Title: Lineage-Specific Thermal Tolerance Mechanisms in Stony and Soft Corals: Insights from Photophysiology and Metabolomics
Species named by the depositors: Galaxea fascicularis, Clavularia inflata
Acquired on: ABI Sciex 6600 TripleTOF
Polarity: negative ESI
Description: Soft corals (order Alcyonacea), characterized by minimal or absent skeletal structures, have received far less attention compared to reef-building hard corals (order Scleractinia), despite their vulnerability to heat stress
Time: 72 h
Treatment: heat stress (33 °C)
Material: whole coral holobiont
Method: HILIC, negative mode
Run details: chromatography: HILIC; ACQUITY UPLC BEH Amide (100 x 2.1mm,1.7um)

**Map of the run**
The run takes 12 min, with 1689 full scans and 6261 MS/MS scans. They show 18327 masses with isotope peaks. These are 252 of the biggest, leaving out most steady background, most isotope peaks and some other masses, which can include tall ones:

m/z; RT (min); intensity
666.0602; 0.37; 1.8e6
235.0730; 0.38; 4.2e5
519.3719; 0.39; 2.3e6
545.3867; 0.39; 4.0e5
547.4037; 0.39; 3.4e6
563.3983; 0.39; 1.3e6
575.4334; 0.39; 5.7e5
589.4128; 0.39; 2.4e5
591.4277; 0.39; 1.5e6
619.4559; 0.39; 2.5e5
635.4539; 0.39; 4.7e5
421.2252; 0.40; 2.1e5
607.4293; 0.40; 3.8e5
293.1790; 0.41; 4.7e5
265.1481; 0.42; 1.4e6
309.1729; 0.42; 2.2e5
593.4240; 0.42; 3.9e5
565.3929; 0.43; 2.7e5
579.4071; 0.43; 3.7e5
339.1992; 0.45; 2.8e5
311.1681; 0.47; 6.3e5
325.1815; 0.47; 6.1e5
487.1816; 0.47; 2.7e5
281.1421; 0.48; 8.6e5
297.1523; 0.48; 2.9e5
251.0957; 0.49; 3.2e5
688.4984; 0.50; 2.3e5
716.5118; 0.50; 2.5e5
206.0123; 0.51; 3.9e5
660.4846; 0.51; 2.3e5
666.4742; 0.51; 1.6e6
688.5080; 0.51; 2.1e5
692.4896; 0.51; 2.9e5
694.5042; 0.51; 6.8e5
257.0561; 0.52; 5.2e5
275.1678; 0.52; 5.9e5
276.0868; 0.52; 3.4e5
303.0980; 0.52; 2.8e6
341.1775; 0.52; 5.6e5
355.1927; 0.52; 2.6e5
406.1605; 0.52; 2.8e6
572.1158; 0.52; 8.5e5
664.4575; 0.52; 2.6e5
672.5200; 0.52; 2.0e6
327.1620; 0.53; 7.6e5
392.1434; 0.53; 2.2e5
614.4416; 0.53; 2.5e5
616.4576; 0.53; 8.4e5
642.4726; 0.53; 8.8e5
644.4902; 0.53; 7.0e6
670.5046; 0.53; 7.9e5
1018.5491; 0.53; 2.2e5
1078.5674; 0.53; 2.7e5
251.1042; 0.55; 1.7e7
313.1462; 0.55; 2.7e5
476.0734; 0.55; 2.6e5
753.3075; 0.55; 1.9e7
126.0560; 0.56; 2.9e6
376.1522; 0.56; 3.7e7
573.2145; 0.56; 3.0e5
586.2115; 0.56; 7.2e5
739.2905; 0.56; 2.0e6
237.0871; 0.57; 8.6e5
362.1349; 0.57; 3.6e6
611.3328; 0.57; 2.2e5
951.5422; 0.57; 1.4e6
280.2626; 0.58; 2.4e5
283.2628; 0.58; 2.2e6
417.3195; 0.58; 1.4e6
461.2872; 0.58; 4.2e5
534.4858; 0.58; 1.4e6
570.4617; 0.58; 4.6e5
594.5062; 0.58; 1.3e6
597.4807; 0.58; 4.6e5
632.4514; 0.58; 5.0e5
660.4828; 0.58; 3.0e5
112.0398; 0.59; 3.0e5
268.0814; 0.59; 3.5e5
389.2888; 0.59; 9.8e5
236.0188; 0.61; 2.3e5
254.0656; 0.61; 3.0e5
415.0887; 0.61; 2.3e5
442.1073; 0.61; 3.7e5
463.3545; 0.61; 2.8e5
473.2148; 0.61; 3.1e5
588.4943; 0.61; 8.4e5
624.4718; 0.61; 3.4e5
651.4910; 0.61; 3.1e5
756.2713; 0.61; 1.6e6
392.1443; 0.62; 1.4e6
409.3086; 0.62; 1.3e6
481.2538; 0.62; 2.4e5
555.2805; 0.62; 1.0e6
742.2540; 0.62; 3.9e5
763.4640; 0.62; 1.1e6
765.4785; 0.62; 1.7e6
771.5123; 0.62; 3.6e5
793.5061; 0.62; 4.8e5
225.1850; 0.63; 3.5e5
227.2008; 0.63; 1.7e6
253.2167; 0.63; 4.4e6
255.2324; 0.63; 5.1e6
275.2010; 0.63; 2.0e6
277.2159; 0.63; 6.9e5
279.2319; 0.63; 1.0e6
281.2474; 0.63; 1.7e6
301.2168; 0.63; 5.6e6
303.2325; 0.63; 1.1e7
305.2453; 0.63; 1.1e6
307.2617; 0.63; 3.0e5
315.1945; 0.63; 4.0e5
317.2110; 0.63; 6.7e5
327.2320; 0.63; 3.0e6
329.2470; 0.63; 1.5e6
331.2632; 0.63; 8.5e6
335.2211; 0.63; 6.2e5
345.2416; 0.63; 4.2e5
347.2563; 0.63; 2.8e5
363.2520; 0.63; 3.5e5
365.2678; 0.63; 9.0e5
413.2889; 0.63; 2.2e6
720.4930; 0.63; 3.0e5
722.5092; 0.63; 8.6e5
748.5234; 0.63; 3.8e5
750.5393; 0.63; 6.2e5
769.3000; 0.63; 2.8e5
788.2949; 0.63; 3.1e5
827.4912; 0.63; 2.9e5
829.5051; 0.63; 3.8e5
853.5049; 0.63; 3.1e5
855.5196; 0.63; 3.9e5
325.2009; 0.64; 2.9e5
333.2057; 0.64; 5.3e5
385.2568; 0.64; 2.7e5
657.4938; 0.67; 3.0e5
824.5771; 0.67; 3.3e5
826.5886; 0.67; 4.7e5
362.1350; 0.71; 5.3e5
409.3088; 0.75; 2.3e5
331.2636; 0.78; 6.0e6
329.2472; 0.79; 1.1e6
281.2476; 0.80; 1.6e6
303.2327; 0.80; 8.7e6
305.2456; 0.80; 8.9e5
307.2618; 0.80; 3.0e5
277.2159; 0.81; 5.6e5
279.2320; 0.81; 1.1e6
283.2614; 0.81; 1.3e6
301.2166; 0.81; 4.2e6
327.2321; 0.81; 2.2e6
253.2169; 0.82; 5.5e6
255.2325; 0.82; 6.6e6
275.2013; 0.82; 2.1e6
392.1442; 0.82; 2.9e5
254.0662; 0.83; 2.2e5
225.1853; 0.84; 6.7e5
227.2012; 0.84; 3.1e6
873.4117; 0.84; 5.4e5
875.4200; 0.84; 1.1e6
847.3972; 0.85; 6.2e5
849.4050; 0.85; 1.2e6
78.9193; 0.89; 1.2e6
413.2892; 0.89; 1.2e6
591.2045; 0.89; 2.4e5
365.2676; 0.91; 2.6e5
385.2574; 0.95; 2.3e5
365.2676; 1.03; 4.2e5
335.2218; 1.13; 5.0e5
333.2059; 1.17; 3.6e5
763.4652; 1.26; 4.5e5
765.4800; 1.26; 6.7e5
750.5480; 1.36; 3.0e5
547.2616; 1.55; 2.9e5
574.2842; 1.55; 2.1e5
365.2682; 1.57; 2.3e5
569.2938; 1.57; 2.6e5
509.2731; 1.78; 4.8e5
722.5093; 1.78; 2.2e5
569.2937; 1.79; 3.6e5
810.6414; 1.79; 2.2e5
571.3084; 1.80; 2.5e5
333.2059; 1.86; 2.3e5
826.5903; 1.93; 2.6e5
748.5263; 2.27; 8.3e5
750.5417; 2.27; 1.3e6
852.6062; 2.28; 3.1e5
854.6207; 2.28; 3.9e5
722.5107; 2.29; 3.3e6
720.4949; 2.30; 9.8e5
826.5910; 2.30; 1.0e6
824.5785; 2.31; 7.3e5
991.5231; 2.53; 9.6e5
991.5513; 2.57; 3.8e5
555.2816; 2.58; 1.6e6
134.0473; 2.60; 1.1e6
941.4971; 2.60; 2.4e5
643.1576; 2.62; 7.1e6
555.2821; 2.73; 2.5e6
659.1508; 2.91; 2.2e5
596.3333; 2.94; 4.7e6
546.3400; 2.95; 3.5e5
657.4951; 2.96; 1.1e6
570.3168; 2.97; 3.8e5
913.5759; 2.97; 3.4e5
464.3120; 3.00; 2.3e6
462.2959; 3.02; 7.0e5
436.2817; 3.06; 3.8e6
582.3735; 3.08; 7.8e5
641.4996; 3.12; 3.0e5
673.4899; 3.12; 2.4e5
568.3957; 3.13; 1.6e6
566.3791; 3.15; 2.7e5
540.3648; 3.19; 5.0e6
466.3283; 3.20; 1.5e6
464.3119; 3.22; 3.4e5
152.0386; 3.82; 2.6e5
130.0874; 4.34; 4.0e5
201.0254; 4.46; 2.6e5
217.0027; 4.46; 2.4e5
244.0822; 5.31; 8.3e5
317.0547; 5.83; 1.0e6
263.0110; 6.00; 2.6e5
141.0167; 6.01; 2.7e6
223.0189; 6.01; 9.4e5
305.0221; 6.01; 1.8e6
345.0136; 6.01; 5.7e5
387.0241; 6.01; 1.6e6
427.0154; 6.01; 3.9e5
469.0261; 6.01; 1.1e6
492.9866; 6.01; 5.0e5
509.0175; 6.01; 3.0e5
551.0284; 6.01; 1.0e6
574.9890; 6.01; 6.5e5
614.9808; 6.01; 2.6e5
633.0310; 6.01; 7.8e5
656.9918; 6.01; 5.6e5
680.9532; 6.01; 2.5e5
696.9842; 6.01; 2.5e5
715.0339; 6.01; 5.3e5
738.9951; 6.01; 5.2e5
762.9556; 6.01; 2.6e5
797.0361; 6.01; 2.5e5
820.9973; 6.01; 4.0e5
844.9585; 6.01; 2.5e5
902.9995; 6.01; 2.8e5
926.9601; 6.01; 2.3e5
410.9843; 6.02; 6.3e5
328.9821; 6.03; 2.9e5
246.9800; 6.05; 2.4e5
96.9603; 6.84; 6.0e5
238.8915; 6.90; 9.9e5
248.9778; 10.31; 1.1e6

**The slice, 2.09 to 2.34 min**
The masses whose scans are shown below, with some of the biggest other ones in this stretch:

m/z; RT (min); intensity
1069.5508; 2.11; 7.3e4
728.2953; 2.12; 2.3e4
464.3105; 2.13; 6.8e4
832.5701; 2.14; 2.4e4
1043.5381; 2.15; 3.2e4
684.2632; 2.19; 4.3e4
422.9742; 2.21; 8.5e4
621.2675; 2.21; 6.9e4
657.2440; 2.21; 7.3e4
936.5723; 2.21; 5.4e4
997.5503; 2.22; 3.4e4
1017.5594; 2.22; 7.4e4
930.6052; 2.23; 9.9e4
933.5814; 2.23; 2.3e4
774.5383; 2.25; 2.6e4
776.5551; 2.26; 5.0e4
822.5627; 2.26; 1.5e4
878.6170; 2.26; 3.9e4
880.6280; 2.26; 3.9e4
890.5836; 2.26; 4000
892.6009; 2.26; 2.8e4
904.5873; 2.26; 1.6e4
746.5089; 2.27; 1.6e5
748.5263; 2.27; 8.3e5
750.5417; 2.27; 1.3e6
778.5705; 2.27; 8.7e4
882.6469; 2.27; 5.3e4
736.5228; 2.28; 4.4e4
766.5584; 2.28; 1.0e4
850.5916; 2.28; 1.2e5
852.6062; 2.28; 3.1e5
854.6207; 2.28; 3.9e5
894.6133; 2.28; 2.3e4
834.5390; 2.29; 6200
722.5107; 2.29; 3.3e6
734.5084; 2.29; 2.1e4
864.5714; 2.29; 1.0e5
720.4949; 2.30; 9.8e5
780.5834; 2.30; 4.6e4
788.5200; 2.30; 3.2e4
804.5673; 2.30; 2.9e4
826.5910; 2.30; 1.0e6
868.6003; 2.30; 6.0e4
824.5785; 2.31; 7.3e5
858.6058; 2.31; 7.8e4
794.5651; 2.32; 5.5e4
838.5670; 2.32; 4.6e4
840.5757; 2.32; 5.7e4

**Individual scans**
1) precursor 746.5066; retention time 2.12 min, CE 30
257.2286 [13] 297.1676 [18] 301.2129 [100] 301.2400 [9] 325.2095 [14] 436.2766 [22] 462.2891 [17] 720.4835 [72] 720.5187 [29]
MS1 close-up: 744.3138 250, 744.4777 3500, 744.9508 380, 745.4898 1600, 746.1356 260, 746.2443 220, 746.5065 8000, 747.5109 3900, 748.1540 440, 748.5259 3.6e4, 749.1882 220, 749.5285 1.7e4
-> Tentative composition C43H73NO7P-.

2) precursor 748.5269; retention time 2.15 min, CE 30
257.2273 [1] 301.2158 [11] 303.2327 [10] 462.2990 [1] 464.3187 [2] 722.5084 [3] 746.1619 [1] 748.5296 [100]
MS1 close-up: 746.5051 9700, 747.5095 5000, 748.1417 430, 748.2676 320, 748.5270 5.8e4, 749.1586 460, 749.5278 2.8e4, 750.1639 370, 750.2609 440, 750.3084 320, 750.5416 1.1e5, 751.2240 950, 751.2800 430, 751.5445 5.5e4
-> Likely formula C43H76NO7P ([M-H]-, ion C43H75NO7P-). Class: Glycerophospholipids.
Peak formulas, by exact mass:
257.2273 C19H29-
301.2158 C20H29O2-
303.2327 C20H31O2-
462.2990 C23H45NO6P-
722.5084 C41H73NO7P- loss of C2H2
748.5296 C43H75NO7P- (precursor)

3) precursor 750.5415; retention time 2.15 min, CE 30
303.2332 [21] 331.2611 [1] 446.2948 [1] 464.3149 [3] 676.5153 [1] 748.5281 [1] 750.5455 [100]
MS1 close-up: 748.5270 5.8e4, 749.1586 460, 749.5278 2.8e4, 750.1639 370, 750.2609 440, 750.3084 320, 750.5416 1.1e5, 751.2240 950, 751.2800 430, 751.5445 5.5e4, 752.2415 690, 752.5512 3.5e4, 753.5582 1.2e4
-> Lipid PE O-38:5 (C43H78NO7P, [M-H]-); chains and positions are not fixed.
Peak formulas, by exact mass:
303.2332 C20H31O2-
464.3149 C23H47NO6P-
750.5455 C43H77NO7P- (precursor)

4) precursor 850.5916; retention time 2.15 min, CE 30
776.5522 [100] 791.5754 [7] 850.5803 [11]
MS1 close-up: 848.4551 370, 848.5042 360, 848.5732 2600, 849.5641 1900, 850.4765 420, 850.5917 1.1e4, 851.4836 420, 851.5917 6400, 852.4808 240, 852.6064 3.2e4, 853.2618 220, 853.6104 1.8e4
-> Composition C48H85NO9P-; not identified further. A better scan would help confirm this. Much of the strong signal is not assigned to this ion.

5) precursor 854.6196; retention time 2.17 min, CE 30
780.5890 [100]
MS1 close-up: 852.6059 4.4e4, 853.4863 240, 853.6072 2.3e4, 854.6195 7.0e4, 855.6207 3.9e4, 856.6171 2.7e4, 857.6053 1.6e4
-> Likely formula C46H86NO7P ([M+CH3COO]-, ion C48H89NO9P-). Class: Glycerophospholipids.
Peak formulas, by exact mass:
780.5890 C45H83NO7P- loss of C3H6O2

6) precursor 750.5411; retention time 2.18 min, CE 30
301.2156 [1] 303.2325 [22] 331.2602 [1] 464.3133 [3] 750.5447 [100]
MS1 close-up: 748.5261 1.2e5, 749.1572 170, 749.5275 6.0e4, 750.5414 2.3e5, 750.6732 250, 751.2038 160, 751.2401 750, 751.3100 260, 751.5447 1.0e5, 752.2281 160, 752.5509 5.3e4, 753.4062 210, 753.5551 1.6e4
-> Lipid PE O-38:5 (C43H78NO7P, [M-H]-); chains and positions are not fixed.
Peak formulas, by exact mass:
303.2325 C20H31O2-
464.3133 C23H47NO6P-
750.5447 C43H77NO7P- (precursor)

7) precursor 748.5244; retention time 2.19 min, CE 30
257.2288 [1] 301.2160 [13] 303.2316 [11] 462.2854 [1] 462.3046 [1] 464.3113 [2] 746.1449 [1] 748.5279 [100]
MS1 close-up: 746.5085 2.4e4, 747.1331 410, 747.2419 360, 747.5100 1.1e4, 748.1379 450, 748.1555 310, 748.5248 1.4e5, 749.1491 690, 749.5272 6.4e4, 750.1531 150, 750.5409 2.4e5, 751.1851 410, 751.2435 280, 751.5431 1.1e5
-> Likely formula C43H76NO7P ([M-H]-, ion C43H75NO7P-). Class: Glycerophospholipids.
Peak formulas, by exact mass:
301.2160 C20H29O2-
303.2316 C20H31O2-
464.3113 C23H47NO6P-
748.5279 C43H75NO7P- (precursor)

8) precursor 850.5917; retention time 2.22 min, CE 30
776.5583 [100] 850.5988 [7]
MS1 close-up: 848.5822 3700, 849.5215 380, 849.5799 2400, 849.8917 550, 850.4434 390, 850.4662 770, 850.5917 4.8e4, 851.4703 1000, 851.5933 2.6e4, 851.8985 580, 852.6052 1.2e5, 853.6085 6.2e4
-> Lipid PC O-38:6 (C46H82NO7P, [M+CH3COO]-); chains and positions are not fixed.
Peak formulas, by exact mass:
776.5583 C45H79NO7P- loss of C3H6O2
850.5988 C48H85NO9P- (precursor)

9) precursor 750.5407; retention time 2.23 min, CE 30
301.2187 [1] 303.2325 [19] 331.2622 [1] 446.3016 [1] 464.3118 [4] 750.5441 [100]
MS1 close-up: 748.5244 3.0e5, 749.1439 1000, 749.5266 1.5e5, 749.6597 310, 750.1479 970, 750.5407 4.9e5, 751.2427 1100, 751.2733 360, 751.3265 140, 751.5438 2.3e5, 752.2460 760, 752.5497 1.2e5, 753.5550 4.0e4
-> Lipid PE O-38:5 (C43H78NO7P, [M-H]-); chains and positions are not fixed.
Peak formulas, by exact mass:
303.2325 C20H31O2-
331.2622 C22H35O2-
464.3118 C23H47NO6P-
750.5441 C43H77NO7P- (precursor)

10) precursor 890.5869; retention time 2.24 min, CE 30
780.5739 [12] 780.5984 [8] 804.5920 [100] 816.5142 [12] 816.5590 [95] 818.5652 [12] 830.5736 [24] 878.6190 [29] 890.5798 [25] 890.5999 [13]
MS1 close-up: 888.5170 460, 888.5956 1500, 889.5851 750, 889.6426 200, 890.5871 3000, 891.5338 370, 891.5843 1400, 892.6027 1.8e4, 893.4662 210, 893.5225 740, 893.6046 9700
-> Tentative composition C50H85NO10P-. A better scan would help confirm this.

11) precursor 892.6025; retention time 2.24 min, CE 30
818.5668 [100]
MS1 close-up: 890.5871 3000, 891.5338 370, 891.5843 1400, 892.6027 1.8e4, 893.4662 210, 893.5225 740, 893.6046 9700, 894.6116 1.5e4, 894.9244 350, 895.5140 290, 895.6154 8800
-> Lipid PC 40:6 (C48H84NO8P, [M+CH3COO]-); chains and positions are not fixed.
Peak formulas, by exact mass:
818.5668 C47H81NO8P- loss of C3H6O2

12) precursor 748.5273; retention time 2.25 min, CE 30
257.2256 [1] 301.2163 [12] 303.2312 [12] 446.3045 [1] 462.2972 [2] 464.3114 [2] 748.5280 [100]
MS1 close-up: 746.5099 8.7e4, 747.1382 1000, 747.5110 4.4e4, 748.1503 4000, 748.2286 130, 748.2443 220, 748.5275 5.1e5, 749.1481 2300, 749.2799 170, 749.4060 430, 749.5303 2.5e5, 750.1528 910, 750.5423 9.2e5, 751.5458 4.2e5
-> Likely formula C43H76NO7P ([M-H]-, ion C43H75NO7P-). Class: Glycerophospholipids.
Peak formulas, by exact mass:
257.2256 C19H29-
301.2163 C20H29O2-
303.2312 C20H31O2-
446.3045 C23H45NO5P-
462.2972 C23H45NO6P-
464.3114 C23H47NO6P-
748.5280 C43H75NO7P- (precursor)

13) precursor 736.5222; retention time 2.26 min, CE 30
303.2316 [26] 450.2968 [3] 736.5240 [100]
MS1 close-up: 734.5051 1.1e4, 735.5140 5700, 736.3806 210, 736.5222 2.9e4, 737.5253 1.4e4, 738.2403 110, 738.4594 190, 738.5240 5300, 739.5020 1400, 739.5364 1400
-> Tentative composition C42H75NO7P-.
Peak formulas, by exact mass:
303.2316 C20H31O2-
450.2968 C22H45NO6P-
736.5240 C42H75NO7P- (precursor)

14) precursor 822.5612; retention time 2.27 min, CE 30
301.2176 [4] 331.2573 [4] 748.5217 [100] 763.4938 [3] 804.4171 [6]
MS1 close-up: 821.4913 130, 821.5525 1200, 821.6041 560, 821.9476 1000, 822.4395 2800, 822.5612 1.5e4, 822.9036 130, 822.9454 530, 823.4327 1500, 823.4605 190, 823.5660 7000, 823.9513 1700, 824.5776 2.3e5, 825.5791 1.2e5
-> Tentative composition C46H81NO9P-. Another ion of the same compound would help confirm this.

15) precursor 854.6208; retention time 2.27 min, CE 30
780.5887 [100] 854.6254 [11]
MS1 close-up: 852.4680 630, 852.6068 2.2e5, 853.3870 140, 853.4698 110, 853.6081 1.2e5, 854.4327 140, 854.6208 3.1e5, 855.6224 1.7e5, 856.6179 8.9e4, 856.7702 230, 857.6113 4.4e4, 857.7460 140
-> Likely formula C46H86NO7P ([M+CH3COO]-, ion C48H89NO9P-). Class: Glycerophospholipids.
Peak formulas, by exact mass:
780.5887 C45H83NO7P- loss of C3H6O2
854.6254 C48H89NO9P- (precursor)

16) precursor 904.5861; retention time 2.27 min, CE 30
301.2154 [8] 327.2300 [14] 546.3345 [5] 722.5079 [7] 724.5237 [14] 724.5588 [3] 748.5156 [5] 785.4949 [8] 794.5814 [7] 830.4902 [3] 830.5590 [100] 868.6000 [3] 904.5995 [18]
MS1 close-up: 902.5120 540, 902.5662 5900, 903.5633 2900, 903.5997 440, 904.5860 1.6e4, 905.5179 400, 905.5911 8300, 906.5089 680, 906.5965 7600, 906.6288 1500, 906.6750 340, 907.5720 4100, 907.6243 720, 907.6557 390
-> Tentative composition C48H88ClNO10P-. Another ion of the same compound would help confirm this.
Peak formulas, by exact mass:
301.2154 C20H29O2-
327.2300 C15H36O5P-
546.3345 C25H54ClNO7P-

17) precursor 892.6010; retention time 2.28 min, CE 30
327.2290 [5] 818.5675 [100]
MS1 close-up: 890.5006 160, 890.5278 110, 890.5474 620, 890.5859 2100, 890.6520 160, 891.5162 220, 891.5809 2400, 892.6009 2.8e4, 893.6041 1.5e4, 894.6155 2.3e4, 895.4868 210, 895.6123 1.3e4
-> Composition C50H87NO10P-; not identified further. Class: Glycerophospholipids.
Peak formulas, by exact mass:
327.2290 C15H36O5P-
818.5675 C47H81NO8P- loss of C3H6O2

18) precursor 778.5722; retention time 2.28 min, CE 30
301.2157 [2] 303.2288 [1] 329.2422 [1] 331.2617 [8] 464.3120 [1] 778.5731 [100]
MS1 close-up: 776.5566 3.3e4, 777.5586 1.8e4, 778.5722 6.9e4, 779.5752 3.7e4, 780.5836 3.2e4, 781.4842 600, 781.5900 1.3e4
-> Lipid PE O-40:5 (C45H82NO7P, [M-H]-); chains and positions are not fixed.
Peak formulas, by exact mass:
301.2157 C20H29O2-
331.2617 C22H35O2-
464.3120 C23H47NO6P-
778.5731 C45H81NO7P- (precursor)

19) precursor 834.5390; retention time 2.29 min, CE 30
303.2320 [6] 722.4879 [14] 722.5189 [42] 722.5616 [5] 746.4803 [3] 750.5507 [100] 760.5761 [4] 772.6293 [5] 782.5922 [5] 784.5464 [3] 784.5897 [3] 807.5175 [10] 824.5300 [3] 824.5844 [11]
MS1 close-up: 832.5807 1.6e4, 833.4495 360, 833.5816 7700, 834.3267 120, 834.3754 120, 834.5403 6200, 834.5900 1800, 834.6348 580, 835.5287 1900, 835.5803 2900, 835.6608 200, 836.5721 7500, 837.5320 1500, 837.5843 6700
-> Composition C44H82ClNO9P-; not identified further. Another ion of the same compound would help confirm this.

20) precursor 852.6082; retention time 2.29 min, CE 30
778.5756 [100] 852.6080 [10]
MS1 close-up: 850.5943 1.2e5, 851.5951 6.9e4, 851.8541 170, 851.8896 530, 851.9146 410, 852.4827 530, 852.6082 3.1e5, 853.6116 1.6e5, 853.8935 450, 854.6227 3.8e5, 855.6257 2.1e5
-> Probably PC O-38:5, C46H84NO7P, as [M+CH3COO]-.
Peak formulas, by exact mass:
778.5756 C45H81NO7P- loss of C3H6O2
852.6080 C48H87NO9P- (precursor)

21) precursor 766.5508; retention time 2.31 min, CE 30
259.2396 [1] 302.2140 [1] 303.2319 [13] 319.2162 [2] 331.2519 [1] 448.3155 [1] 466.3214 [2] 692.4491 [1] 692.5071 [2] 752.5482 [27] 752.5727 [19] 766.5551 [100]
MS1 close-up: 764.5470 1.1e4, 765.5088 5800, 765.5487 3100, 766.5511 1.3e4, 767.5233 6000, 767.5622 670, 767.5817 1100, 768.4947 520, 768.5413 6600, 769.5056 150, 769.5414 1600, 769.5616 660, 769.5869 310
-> Tentative composition C40H79NO10P-. The selected precursor is its M+2 isotope peak.

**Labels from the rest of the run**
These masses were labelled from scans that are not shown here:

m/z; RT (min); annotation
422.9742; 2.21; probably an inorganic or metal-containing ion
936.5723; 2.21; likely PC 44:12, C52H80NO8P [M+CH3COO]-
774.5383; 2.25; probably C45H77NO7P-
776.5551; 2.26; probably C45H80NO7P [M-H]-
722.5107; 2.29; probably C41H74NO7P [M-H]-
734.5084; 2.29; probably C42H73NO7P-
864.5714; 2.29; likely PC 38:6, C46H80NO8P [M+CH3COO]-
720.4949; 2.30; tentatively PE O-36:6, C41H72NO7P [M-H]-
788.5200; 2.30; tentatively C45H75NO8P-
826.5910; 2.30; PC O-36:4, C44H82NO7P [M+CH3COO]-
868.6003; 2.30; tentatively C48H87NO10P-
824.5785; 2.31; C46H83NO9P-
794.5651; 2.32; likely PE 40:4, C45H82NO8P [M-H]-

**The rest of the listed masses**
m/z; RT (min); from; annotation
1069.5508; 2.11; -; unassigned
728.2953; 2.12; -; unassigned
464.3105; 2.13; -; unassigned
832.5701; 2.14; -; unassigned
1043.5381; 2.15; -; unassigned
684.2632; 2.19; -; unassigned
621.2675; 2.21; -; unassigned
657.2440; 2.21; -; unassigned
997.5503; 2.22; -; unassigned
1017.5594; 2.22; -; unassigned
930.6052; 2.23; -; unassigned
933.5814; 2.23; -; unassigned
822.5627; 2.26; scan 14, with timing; probably [M+HCOO]- of the molecule that gives 776.5551 (C45H80NO7P)
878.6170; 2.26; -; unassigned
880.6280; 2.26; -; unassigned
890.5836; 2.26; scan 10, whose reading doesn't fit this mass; unassigned
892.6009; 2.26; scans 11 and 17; PC 40:6, C48H84NO8P [M+CH3COO]-
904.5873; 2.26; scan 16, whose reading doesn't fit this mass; unassigned
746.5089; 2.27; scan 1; tentatively C43H73NO7P-
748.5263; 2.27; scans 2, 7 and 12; probably C43H76NO7P [M-H]-
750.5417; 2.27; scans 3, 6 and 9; PE O-38:5, C43H78NO7P [M-H]-
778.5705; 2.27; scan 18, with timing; PE O-40:5, C45H82NO7P [M-H]-, though it may just be an in-source fragment of the molecule that gives 852.6062 (likely PC O-38:5)
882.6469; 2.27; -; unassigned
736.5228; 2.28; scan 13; tentatively C42H75NO7P-
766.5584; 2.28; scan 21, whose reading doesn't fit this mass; unassigned
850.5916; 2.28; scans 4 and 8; PC O-38:6, C46H82NO7P [M+CH3COO]-
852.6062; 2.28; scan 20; likely PC O-38:5, C46H84NO7P [M+CH3COO]-
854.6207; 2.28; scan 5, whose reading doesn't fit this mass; unassigned
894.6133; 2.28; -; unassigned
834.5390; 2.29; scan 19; probably C44H82ClNO9P-
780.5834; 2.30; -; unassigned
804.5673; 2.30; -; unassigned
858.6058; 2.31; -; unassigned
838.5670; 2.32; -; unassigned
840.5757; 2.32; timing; probably [M+HCOO]- of the molecule that gives 794.5651 (likely PE 40:4)

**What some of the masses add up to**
- At 2.26 min, 2 masses probably come from one molecule, C45H80NO7P: 776.5551 [M-H]- and 822.5627 [M+HCOO]-.
- At 2.32 min, 2 masses probably come from one molecule, likely PE 40:4 (C45H82NO8P): 794.5651 [M-H]- and 840.5757 [M+HCOO]-.